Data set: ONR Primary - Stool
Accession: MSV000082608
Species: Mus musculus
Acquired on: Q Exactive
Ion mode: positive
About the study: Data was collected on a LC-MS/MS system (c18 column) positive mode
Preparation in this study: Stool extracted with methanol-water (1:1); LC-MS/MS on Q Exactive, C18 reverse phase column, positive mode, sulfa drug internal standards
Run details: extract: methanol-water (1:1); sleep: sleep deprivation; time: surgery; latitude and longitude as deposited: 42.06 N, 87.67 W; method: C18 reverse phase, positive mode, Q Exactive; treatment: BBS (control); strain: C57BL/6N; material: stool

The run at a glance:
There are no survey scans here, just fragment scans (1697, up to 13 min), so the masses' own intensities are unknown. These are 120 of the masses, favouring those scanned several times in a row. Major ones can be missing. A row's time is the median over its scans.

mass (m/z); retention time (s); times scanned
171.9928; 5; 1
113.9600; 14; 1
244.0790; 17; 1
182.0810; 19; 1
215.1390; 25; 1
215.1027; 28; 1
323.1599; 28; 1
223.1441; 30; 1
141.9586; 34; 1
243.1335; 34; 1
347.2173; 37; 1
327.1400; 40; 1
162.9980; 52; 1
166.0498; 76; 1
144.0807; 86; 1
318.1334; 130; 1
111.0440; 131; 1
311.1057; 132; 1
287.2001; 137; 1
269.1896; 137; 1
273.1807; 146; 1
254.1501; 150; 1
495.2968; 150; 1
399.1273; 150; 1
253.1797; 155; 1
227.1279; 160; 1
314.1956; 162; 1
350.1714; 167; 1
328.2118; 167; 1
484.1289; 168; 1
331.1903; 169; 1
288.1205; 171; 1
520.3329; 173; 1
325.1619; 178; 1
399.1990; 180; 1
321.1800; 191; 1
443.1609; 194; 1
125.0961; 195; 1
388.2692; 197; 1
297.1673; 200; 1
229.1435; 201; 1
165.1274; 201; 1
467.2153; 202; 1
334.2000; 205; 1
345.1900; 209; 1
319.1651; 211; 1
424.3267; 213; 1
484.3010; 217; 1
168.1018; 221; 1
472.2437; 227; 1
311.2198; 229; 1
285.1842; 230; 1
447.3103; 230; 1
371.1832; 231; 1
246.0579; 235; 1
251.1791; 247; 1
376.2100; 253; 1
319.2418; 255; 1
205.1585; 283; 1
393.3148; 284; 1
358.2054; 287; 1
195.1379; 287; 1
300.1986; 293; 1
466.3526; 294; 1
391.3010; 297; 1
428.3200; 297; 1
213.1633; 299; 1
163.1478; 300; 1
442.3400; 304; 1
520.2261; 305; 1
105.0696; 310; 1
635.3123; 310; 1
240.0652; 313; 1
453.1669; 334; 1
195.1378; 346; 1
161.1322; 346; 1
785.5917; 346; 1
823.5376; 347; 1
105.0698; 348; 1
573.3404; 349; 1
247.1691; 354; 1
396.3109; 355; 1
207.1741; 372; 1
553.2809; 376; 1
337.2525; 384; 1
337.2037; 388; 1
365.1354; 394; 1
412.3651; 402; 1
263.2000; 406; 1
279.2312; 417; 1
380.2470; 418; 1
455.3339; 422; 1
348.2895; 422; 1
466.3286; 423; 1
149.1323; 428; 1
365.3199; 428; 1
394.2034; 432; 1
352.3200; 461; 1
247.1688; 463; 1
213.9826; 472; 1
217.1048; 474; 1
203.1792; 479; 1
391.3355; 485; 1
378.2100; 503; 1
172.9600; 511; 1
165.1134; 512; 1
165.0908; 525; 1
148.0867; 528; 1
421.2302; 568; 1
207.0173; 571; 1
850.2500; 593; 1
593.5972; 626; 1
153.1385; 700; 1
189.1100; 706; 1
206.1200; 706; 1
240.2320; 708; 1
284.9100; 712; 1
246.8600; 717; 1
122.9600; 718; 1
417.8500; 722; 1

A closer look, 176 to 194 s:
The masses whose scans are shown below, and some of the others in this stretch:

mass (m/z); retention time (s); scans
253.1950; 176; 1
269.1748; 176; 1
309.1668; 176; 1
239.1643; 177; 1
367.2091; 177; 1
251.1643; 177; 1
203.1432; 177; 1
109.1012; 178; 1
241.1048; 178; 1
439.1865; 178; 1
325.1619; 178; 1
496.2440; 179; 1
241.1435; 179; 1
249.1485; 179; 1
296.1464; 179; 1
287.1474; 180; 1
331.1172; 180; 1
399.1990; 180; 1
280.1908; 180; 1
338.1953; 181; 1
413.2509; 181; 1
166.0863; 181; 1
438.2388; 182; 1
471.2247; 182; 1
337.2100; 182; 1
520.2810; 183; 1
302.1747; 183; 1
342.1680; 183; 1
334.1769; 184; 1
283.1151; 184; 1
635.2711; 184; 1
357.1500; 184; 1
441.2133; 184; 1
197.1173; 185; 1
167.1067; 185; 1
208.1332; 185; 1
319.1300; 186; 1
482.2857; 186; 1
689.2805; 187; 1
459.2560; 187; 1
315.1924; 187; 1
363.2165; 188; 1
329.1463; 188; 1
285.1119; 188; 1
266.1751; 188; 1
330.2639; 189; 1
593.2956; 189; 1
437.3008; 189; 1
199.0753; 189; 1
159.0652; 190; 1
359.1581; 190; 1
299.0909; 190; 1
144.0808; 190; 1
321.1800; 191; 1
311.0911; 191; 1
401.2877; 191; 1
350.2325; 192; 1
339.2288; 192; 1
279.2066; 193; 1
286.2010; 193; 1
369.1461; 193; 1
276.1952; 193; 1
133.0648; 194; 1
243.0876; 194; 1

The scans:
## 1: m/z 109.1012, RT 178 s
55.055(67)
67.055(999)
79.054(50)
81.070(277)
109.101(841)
Ion formula C8H13+; adduct and structure open.
Assigned peaks: 55.055 = C4H7+ (loss of C4H6) | 67.055 = C5H7+ (loss of C3H6) | 79.054 = C6H7+ (loss of C2H6) | 81.070 = C6H9+ (loss of C2H4) | 109.101 = precursor

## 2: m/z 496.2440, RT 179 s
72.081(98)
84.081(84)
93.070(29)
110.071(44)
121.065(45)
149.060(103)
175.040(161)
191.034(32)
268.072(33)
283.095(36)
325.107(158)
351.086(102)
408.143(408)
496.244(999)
Ion C27H34N3O6+, likely [M+H]+ of C27H33N3O6; structure open.
Chance of each structure for C27H33N3O6 [M+H]+: COc1ccc2cc1Oc1cc(cc(OC)c1O)C=CC(=O)NCCCCNCCCNC(=O)C=C2 7% | COc1cc2ccc1Oc1cc(cc(OC)c1O)C=CC(=O)NCCCCNCCCNC(=O)C=C2 (in silico) 5% | COc1c2ccc(c1OC)Oc1cc(ccc1O)C=CC(=O)NCCCNCCCCNC(=O)C=C2 4% | other 84%
Assigned peaks: 72.081 = C4H10N+ | 84.081 = C5H10N+ | 93.070 = C7H9+ | 110.071 = C5H8N3+ | 121.065 = C8H9O+ | 149.060 = C9H9O2+ | 175.040 = C10H7O3+ | 191.034 = C10H7O4+ | 268.072 = C14H10N3O3+ | 283.095 = C17H15O4+ | 325.107 = C19H17O5+ (loss of C8H17N3O) | 351.086 = C20H15O6+ (loss of C7H19N3) | 408.143 = C23H22NO6+ (loss of C4H12N2) | 496.244 = precursor

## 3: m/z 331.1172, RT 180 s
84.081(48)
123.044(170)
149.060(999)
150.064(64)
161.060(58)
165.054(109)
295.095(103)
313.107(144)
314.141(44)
Ion C18H19O6+, likely [M+H]+ of C18H18O6; structure open. Likely class: Furanoid lignans.
Chance of each structure for C18H18O6 [M+H]+: 3,4-bis[(3,4-dihydroxyphenyl)methyl]oxolan-2-one, O=C1OCC(Cc2ccc(O)c(O)c2)C1Cc1ccc(O)c(O)c1 13% | O=C1OCC(Cc2cc(O)cc(O)c2)C1Cc1cc(O)cc(O)c1 (in silico) 6% | other 81%
Assigned peaks: 123.044 = C7H7O2+ | 149.060 = C9H9O2+ (loss of C9H10O4) | 161.060 = C10H9O2+ (loss of C8H10O4) | 165.054 = C9H9O3+ (loss of C9H10O3) | 295.095 = C18H15O4+ (loss of 2 H2O) | 313.107 = C18H17O5+ (loss of H2O)

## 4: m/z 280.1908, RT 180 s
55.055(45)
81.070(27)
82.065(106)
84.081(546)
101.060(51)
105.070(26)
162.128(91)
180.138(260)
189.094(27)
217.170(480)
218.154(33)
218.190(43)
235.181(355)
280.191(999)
Ion formula C16H26NO3+; adduct and structure open. This ion alone may not settle the call.
Assigned peaks: 55.055 = C4H7+ | 81.070 = C6H9+ (loss of C10H17NO3) | 82.065 = C5H8N+ (loss of C11H18O3) | 84.081 = C5H10N+ (loss of C11H16O3) | 101.060 = C5H9O2+ (loss of C11H17NO) | 105.070 = C8H9+ (loss of C8H17NO3) | 162.128 = C11H16N+ (loss of C5H10O3) | 180.138 = C11H18NO+ (loss of C5H8O2) | 218.154 = C14H20NO+ (loss of C2H6O2) | 218.190 = C15H24N+ (loss of CH2O3) | 280.191 = precursor

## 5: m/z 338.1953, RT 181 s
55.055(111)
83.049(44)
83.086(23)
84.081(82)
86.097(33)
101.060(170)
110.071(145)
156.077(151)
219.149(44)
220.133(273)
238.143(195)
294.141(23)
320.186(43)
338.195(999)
Ion formula C18H28NO5+; adduct and structure open.
Chance of each structure for C18H27NO5 [M+H]+: Neosarranicine, CC=C(C)C(=O)OC1CCN2CCC(COC(=O)C(=CC)CO)C12 10% | 3,6-tigloyloxy-7-hydroxytropane, CC=C(C)C(=O)OC1CC2C(O)C(OC(=O)C(C)=CC)C(C1)N2C 6% | other 84%
Assigned peaks: 55.055 = C4H7+ | 83.049 = C5H7O+ | 83.086 = C6H11+ | 84.081 = C5H10N+ | 86.097 = C5H12N+ | 101.060 = C5H9O2+ | 220.133 = C13H18NO2+ (loss of C5H10O3) | 238.143 = C13H20NO3+ (loss of C5H8O2) | 320.186 = C18H26NO4+ (loss of H2O) | 338.195 = precursor

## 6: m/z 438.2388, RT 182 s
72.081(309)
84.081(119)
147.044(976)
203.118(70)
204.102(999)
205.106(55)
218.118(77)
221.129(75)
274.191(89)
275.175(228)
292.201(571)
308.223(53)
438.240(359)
C25H31N3O4, [M+H]+: Dicoumaroyl Spermidine or an isomer (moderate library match). O=C(C=Cc1ccc(O)cc1)NCCCNCCCCNC(=O)C=Cc1ccc(O)cc1. Compound class: Benzenoids / Benzene and substituted derivatives.
Assigned peaks: 72.081 = C4H10N+ | 147.044 = C9H7O2+ | 203.118 = C12H15N2O+ | 204.102 = C12H14NO2+ | 221.129 = C12H17N2O2+ | 274.191 = C16H24N3O+ (loss of C9H8O3) | 275.175 = C16H23N2O2+ (loss of C9H9NO2) | 292.201 = C16H26N3O2+ (loss of C9H6O2) | 438.240 = precursor

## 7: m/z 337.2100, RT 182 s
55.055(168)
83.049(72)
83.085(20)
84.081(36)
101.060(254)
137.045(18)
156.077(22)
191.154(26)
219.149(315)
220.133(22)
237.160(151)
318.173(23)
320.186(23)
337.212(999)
Ion formula probably C18H29N2O4+. This scan alone may not settle the call.
Assigned peaks: 55.055 = C4H7+ | 83.049 = C5H7O+ | 83.085 = C6H11+ | 84.081 = C5H10N+ | 101.060 = C5H9O2+ | 191.154 = C12H19N2+ (loss of C6H10O4) | 219.149 = C13H19N2O+ (loss of C5H10O3) | 220.133 = C13H18NO2+ (loss of C5H11NO2) | 237.160 = C13H21N2O2+ (loss of C5H8O2) | 320.186 = C18H26NO4+ (loss of NH3) | 337.212 = precursor

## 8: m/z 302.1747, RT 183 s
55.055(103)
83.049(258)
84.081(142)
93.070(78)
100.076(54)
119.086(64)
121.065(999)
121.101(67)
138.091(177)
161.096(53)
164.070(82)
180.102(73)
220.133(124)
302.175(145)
Ion formula C18H24NO3+; adduct and structure open. Likely class: Phenols.
Assigned peaks: 55.055 = C4H7+ | 83.049 = C5H7O+ | 84.081 = C5H10N+ | 93.070 = C7H9+ | 100.076 = C5H10NO+ | 119.086 = C9H11+ (loss of C9H13NO3) | 121.065 = C8H9O+ (loss of C10H15NO2) | 121.101 = C9H13+ (loss of C9H11NO3) | 138.091 = C8H12NO+ (loss of C10H12O2) | 161.096 = C11H13O+ (loss of C7H11NO2) | 164.070 = C9H10NO2+ (loss of C9H14O) | 180.102 = C10H14NO2+ (loss of C8H10O) | 220.133 = C13H18NO2+ (loss of C5H6O) | 302.175 = precursor

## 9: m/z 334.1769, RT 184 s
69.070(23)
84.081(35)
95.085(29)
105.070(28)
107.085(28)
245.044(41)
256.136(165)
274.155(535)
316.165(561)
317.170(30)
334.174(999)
Losses from the precursor: C2H4O2 to 274.155. Tentative formulas, best first: C17H24N3O4+ 0.57. The first would be C17H23N3O4 as [M+H]+. If C17H24N3O4+: assigned product ions: 316.165 C17H22N3O3+, 274.155 C15H20N3O2+, 107.085 C8H11+, 105.070 C8H9+, 95.085 C7H11+, 84.081 C5H10N+, 69.070 C5H9+. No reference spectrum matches.

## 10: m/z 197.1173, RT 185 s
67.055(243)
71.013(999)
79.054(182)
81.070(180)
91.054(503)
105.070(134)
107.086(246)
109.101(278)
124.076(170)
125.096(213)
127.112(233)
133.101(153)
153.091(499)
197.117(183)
Ion formula C11H17O3+; adduct and structure open.
Assigned peaks: 67.055 = C5H7+ (loss of C6H10O3) | 71.013 = C3H3O2+ (loss of C8H14O) | 79.054 = C6H7+ (loss of C5H10O3) | 81.070 = C6H9+ (loss of C5H8O3) | 91.054 = C7H7+ (loss of C4H10O3) | 105.070 = C8H9+ (loss of C3H8O3) | 107.086 = C8H11+ (loss of C3H6O3) | 109.101 = C8H13+ (loss of C3H4O3) | 125.096 = C8H13O+ (loss of C3H4O2) | 127.112 = C8H15O+ (loss of C3H2O2) | 133.101 = C10H13+ (loss of CH2O2 + H2O) | 153.091 = C9H13O2+ (loss of C2H4O) | 197.117 = precursor

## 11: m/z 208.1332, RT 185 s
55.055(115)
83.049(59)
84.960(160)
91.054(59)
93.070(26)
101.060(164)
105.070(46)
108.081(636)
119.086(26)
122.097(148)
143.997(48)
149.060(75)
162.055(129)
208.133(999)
Ion formula C12H18NO2+; adduct and structure open.
Assigned peaks: 55.055 = C4H7+ (loss of C8H11NO2) | 83.049 = C5H7O+ (loss of C7H11NO) | 91.054 = C7H7+ (loss of C5H11NO2) | 93.070 = C7H9+ (loss of C5H9NO2) | 101.060 = C5H9O2+ (loss of C7H9N) | 105.070 = C8H9+ (loss of C4H9NO2) | 108.081 = C7H10N+ (loss of C5H8O2) | 119.086 = C9H11+ (loss of C3H7NO2) | 122.097 = C8H12N+ (loss of C4H6O2) | 149.060 = C9H9O2+ (loss of C3H9N) | 208.133 = precursor

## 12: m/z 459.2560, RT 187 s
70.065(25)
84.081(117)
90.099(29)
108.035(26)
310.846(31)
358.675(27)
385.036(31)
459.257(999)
Low-mass fragments fit 84.081 C5H10N+, 70.065 C4H8N+. Commonly read as 84.081 (lysine or pipecolate immonium), 70.065 (proline immonium), though other structures fit. No confident formula. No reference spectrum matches.

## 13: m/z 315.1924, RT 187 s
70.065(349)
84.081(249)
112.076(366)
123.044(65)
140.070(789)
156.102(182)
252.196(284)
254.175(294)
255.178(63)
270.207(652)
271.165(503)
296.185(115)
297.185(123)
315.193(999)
Ion formula probably C15H27N2O5+. This scan alone may not settle the call.
Assigned peaks: 70.065 = C4H8N+ | 84.081 = C5H10N+ | 112.076 = C6H10NO+ | 123.044 = C7H7O2+ (loss of C8H20N2O3) | 140.070 = C7H10NO2+ (loss of C8H17NO3) | 156.102 = C8H14NO2+ (loss of C7H13NO3) | 254.175 = C14H24NO3+ (loss of CH3NO2) | 271.165 = C13H23N2O4+ (loss of C2H4O) | 315.193 = precursor

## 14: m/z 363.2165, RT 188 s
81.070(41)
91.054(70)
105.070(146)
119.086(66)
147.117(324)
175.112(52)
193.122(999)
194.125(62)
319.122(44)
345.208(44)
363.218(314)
Ion C21H31O5+, likely [M+H]+ of C21H30O5; structure open.
Assigned peaks: 81.070 = C6H9+ | 91.054 = C7H7+ | 105.070 = C8H9+ | 119.086 = C9H11+ | 147.117 = C11H15+ | 175.112 = C12H15O+ (loss of C9H16O4) | 193.122 = C12H17O2+ (loss of C9H14O3) | 363.218 = precursor

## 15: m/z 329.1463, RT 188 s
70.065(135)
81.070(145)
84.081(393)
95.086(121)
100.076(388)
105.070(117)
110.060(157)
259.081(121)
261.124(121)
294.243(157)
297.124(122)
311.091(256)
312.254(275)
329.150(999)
Low-mass fragments fit 105.070 C8H9+, 100.076 C5H10NO+, 95.086 C7H11+, 84.081 C5H10N+, 81.070 C6H9+, 70.065 C4H8N+. Commonly read as 84.081 (lysine or pipecolate immonium), 70.065 (proline immonium), though other structures fit. No confident formula. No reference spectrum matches.

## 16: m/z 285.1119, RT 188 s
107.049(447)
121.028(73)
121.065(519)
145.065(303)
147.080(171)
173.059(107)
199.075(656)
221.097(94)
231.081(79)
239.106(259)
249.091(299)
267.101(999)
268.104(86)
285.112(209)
Ion formula C17H17O4+; adduct and structure open.
Assigned peaks: 107.049 = C7H7O+ (loss of C10H10O3) | 121.028 = C7H5O2+ (loss of C10H12O2) | 121.065 = C8H9O+ (loss of C9H8O3) | 145.065 = C10H9O+ (loss of C7H8O3) | 147.080 = C10H11O+ (loss of C7H6O3) | 173.059 = C11H9O2+ (loss of C6H8O2) | 199.075 = C13H11O2+ (loss of C4H6O2) | 221.097 = C16H13O+ (loss of CH2O2 + H2O) | 231.081 = C17H11O+ (loss of 3 H2O) | 239.106 = C16H15O2+ (loss of CH2O2) | 249.091 = C17H13O2+ (loss of 2 H2O) | 267.101 = C17H15O3+ (loss of H2O) | 285.112 = precursor

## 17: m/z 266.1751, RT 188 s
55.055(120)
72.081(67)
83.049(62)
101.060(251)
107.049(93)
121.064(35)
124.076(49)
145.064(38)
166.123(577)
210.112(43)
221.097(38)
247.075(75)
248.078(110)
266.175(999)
Ion formula C15H24NO3+; adduct and structure open.
Assigned peaks: 55.055 = C4H7+ | 72.081 = C4H10N+ (loss of C11H14O3) | 83.049 = C5H7O+ (loss of C10H17NO2) | 101.060 = C5H9O2+ (loss of C10H15NO) | 107.049 = C7H7O+ (loss of C8H17NO2) | 121.064 = C8H9O+ (loss of C7H15NO2) | 124.076 = C7H10NO+ (loss of C8H14O2) | 145.064 = C10H9O+ | 166.123 = C10H16NO+ (loss of C5H8O2) | 210.112 = C11H16NO3+ (loss of C4H8) | 266.175 = precursor

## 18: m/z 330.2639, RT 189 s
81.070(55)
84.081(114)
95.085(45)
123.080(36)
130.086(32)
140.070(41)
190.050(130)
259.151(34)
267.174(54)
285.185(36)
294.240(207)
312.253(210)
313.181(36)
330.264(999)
Ion formula C18H36NO4+; adduct and structure open.
Assigned peaks: 81.070 = C6H9+ | 84.081 = C5H10N+ | 95.085 = C7H11+ | 123.080 = C8H11O+ | 130.086 = C6H12NO2+ | 140.070 = C7H10NO2+ | 312.253 = C18H34NO3+ (loss of H2O) | 330.264 = precursor

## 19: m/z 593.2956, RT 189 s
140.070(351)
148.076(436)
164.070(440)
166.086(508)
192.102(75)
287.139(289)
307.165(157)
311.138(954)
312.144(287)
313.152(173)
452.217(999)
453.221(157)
Ion C32H41N4O7+, likely [M+H]+ of C32H40N4O7; structure open. Likely class: Tetrapyrroles and derivatives.
Assigned peaks: 140.070 = C7H10NO2+ | 148.076 = C9H10NO+ | 164.070 = C9H10NO2+ | 166.086 = C9H12NO2+ | 192.102 = C11H14NO2+ | 287.139 = C16H19N2O3+ | 307.165 = C16H23N2O4+ | 311.138 = C18H19N2O3+ | 313.152 = C15H23NO6+• | 452.217 = C25H30N3O5+ (loss of C7H11NO2)

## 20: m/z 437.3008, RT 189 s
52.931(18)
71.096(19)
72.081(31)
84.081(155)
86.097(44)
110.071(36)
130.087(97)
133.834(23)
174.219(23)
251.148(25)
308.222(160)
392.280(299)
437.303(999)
Losses from the precursor: CH3NO to 392.280. Tentative formulas, best first: C24H41N2O5+ 0.82. The first would be C24H40N2O5 as [M+H]+. If C24H41N2O5+: peaks explained: 392.280 C23H38NO4+, 308.222 C18H30NO3+, 130.087 C6H12NO2+, 86.097 C5H12N+, 84.081 C5H10N+, 72.081 C4H10N+. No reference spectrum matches.

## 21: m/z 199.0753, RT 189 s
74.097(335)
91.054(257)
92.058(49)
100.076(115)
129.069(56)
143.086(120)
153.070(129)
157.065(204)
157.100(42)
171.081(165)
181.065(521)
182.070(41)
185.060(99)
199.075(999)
Ion formula probably C13H11O2+.
Chance of each structure for C13H10O2 [M+H]+: 2-benzylcyclohexa-2,5-diene-1,4-dione, O=C1C=CC(=O)C(Cc2ccccc2)=C1 9% | Xanthydrol, OC1c2ccccc2Oc2ccccc21 8% | O=C1C=CC(=O)C2=C1C1C=CC2C12CC2 4% | other 79%
Assigned peaks: 91.054 = C7H7+ (loss of C6H4O2) | 129.069 = C10H9+ (loss of C3H2O2) | 143.086 = C11H11+ (loss of C2O2) | 153.070 = C12H9+ (loss of CH2O2) | 157.065 = C11H9O+ (loss of C2H2O) | 171.081 = C12H11O+ (loss of CO) | 181.065 = C13H9O+ (loss of H2O) | 185.060 = C12H9O2+ (loss of CH2) | 199.075 = precursor

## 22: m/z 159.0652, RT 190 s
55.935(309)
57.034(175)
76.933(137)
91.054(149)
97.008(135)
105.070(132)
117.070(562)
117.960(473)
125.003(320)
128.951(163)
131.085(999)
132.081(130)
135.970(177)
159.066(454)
Ion formula probably C7H11O4+. This scan alone may not settle the call.

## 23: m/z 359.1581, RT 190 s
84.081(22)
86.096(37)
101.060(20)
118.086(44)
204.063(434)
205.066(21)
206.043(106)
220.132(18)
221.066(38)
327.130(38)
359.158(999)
Ion formula probably C17H24N2NaO5+.
Assigned peaks: 84.081 = C5H10N+ | 86.096 = C5H12N+ | 101.060 = C5H9O2+ | 118.086 = C5H12NO2+ | 204.063 = C9H11NNaO3+ (loss of C8H13NO2) | 206.043 = C8H9NNaO4+ (loss of C9H15NO) | 220.132 = C13H18NO2+ (loss of C4H6NNaO3) | 327.130 = C16H20N2NaO4+ (loss of CH4O) | 359.158 = precursor

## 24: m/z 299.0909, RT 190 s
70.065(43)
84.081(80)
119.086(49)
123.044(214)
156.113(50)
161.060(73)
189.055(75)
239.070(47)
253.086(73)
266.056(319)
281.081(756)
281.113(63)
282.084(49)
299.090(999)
Formula only (level 4): C17H14O5, [M+H]+.
Assigned peaks: 119.086 = C9H11+ (loss of C8H4O5) | 123.044 = C7H7O2+ (loss of C10H8O3) | 161.060 = C10H9O2+ (loss of C7H6O3) | 189.055 = C11H9O3+ (loss of C6H6O2) | 239.070 = C15H11O3+ (loss of C2H4O2) | 253.086 = C16H13O3+ (loss of CH2O2) | 266.056 = C16H10O4+• | 281.081 = C17H13O4+ (loss of H2O) | 299.090 = precursor

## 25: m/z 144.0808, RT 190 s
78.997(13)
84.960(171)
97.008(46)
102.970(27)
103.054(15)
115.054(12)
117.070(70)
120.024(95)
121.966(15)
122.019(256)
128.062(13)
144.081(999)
Ion formula C10H10N+; adduct and structure open. This ion alone may not settle the call.

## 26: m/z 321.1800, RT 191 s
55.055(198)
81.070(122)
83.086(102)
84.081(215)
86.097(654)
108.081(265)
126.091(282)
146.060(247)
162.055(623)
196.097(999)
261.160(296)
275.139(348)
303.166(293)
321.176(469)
Ion formula probably C17H25N2O4+. This scan alone may not settle the call.
Assigned peaks: 55.055 = C4H7+ | 81.070 = C6H9+ | 83.086 = C6H11+ | 84.081 = C5H10N+ | 86.097 = C5H12N+ | 108.081 = C7H10N+ | 126.091 = C7H12NO+ (loss of C10H13NO3) | 146.060 = C9H8NO+ (loss of C8H17NO3) | 162.055 = C9H8NO2+ (loss of C8H17NO2) | 196.097 = C10H14NO3+ (loss of C7H11NO) | 261.160 = C15H21N2O2+ (loss of C2H4O2) | 275.139 = C15H19N2O3+ (loss of C2H6O)

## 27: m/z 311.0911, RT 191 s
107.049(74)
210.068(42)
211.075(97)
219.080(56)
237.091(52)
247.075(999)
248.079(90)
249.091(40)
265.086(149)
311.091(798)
Ion formula C18H15O5+; adduct and structure open.
Assigned peaks: 107.049 = C7H7O+ | 211.075 = C14H11O2+ (loss of C4H4O3) | 219.080 = C16H11O+ (loss of C2H4O4) | 237.091 = C16H13O2+ (loss of C2H2O3) | 247.075 = C17H11O2+ (loss of CH2O2 + H2O) | 249.091 = C17H13O2+ (loss of CH2O3) | 265.086 = C17H13O3+ (loss of CH2O2) | 311.091 = precursor

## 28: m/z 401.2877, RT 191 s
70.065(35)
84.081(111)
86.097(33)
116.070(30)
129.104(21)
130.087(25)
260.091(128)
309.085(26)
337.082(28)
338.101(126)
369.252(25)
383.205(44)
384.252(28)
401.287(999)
Low-mass fragments fit 130.087 C6H12NO2+, 116.070 C5H10NO2+, 86.097 C5H12N+, 84.081 C5H10N+, 70.065 C4H8N+. Commonly read as 86.097 (leucine or isoleucine immonium), 84.081 (lysine or pipecolate immonium), 70.065 (proline immonium), though other structures fit. No confident formula. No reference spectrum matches.

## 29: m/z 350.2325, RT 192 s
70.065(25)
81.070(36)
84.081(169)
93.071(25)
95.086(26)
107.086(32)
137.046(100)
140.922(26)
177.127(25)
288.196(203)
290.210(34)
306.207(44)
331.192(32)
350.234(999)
Ion formula probably C20H32NO4+.
Assigned peaks: 70.065 = C4H8N+ | 81.070 = C6H9+ | 84.081 = C5H10N+ | 93.071 = C7H9+ | 95.086 = C7H11+ | 107.086 = C8H11+ | 177.127 = C12H17O+ (loss of C8H15NO3) | 288.196 = C18H26NO2+ (loss of C2H6O2) | 290.210 = C18H28NO2+ (loss of C2H4O2) | 306.207 = C18H28NO3+ (loss of C2H4O) | 350.234 = precursor

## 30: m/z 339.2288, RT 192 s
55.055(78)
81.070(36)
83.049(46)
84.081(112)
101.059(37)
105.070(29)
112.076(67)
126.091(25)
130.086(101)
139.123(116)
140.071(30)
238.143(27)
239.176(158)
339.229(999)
Ion formula probably C18H31N2O4+. This scan alone may not settle the call.
Assigned peaks: 55.055 = C4H7+ | 81.070 = C6H9+ | 83.049 = C5H7O+ | 84.081 = C5H10N+ | 101.059 = C5H9O2+ | 105.070 = C8H9+ | 112.076 = C6H10NO+ | 126.091 = C7H12NO+ | 130.086 = C6H12NO2+ | 139.123 = C8H15N2+ | 140.071 = C7H10NO2+ (loss of C11H21NO2) | 238.143 = C13H20NO3+ (loss of C5H11NO) | 239.176 = C13H23N2O2+ (loss of C5H8O2) | 339.229 = precursor

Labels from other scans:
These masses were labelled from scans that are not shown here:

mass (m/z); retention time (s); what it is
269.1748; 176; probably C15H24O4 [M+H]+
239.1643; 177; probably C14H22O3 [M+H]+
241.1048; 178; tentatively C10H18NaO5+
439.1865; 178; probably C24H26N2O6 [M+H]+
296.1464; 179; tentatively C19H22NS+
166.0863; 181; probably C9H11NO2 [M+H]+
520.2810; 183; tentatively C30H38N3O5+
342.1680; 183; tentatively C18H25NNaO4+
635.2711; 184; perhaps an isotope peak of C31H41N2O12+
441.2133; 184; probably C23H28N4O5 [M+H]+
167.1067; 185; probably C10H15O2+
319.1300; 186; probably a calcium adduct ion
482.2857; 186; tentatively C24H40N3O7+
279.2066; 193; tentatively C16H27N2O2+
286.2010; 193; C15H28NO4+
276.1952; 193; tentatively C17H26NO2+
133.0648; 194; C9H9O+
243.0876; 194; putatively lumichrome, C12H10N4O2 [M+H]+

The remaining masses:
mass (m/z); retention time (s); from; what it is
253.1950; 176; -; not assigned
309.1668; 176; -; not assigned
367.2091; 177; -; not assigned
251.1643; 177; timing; probably [M+H-H2O]+ of the molecule that gives 269.1748 (C15H24O4)
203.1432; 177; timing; probably [M+H-2H2O]+ of the molecule that gives 239.1643 (C14H22O3)
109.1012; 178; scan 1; C8H13+
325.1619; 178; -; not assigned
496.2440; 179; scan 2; probably C27H33N3O6 [M+H]+
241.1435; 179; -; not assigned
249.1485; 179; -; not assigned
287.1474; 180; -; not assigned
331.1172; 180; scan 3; probably C18H18O6 [M+H]+
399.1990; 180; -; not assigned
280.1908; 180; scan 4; probably C16H26NO3+
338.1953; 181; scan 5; C18H28NO5+
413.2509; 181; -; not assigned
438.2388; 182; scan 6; tentatively Dicoumaroyl Spermidine or an isomer, C25H31N3O4 [M+H]+
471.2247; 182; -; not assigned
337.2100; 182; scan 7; tentatively C18H29N2O4+
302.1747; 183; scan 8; C18H24NO3+
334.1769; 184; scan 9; not assigned
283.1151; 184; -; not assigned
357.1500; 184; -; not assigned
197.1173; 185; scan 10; C11H17O3+
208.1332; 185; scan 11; C12H18NO2+
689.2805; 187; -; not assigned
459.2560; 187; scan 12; not assigned
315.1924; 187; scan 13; tentatively C15H27N2O5+
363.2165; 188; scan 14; probably C21H30O5 [M+H]+
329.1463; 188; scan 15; not assigned
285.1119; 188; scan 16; C17H17O4+
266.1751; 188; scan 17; C15H24NO3+
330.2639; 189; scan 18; C18H36NO4+
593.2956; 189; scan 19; probably C32H40N4O7 [M+H]+
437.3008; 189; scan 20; not assigned
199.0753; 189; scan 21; tentatively C13H11O2+
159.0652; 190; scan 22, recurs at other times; tentatively C7H11O4+ (perhaps background, or a peak's tail)
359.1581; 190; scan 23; tentatively C17H24N2NaO5+
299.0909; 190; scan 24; probably C17H14O5 [M+H]+
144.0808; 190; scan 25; probably C10H10N+
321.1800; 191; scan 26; tentatively C17H25N2O4+
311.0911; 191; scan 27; C18H15O5+
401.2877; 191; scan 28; not assigned
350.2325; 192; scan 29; tentatively C20H32NO4+
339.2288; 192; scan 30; tentatively C18H31N2O4+
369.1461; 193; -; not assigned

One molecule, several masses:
- At 176 s, 2 masses probably come from one molecule, C15H24O4: 269.1748 [M+H]+ and 251.1643 [M+H-H2O]+.
- At 177 s, 2 masses probably come from one molecule, C14H22O3: 239.1643 [M+H]+ and 203.1432 [M+H-2H2O]+.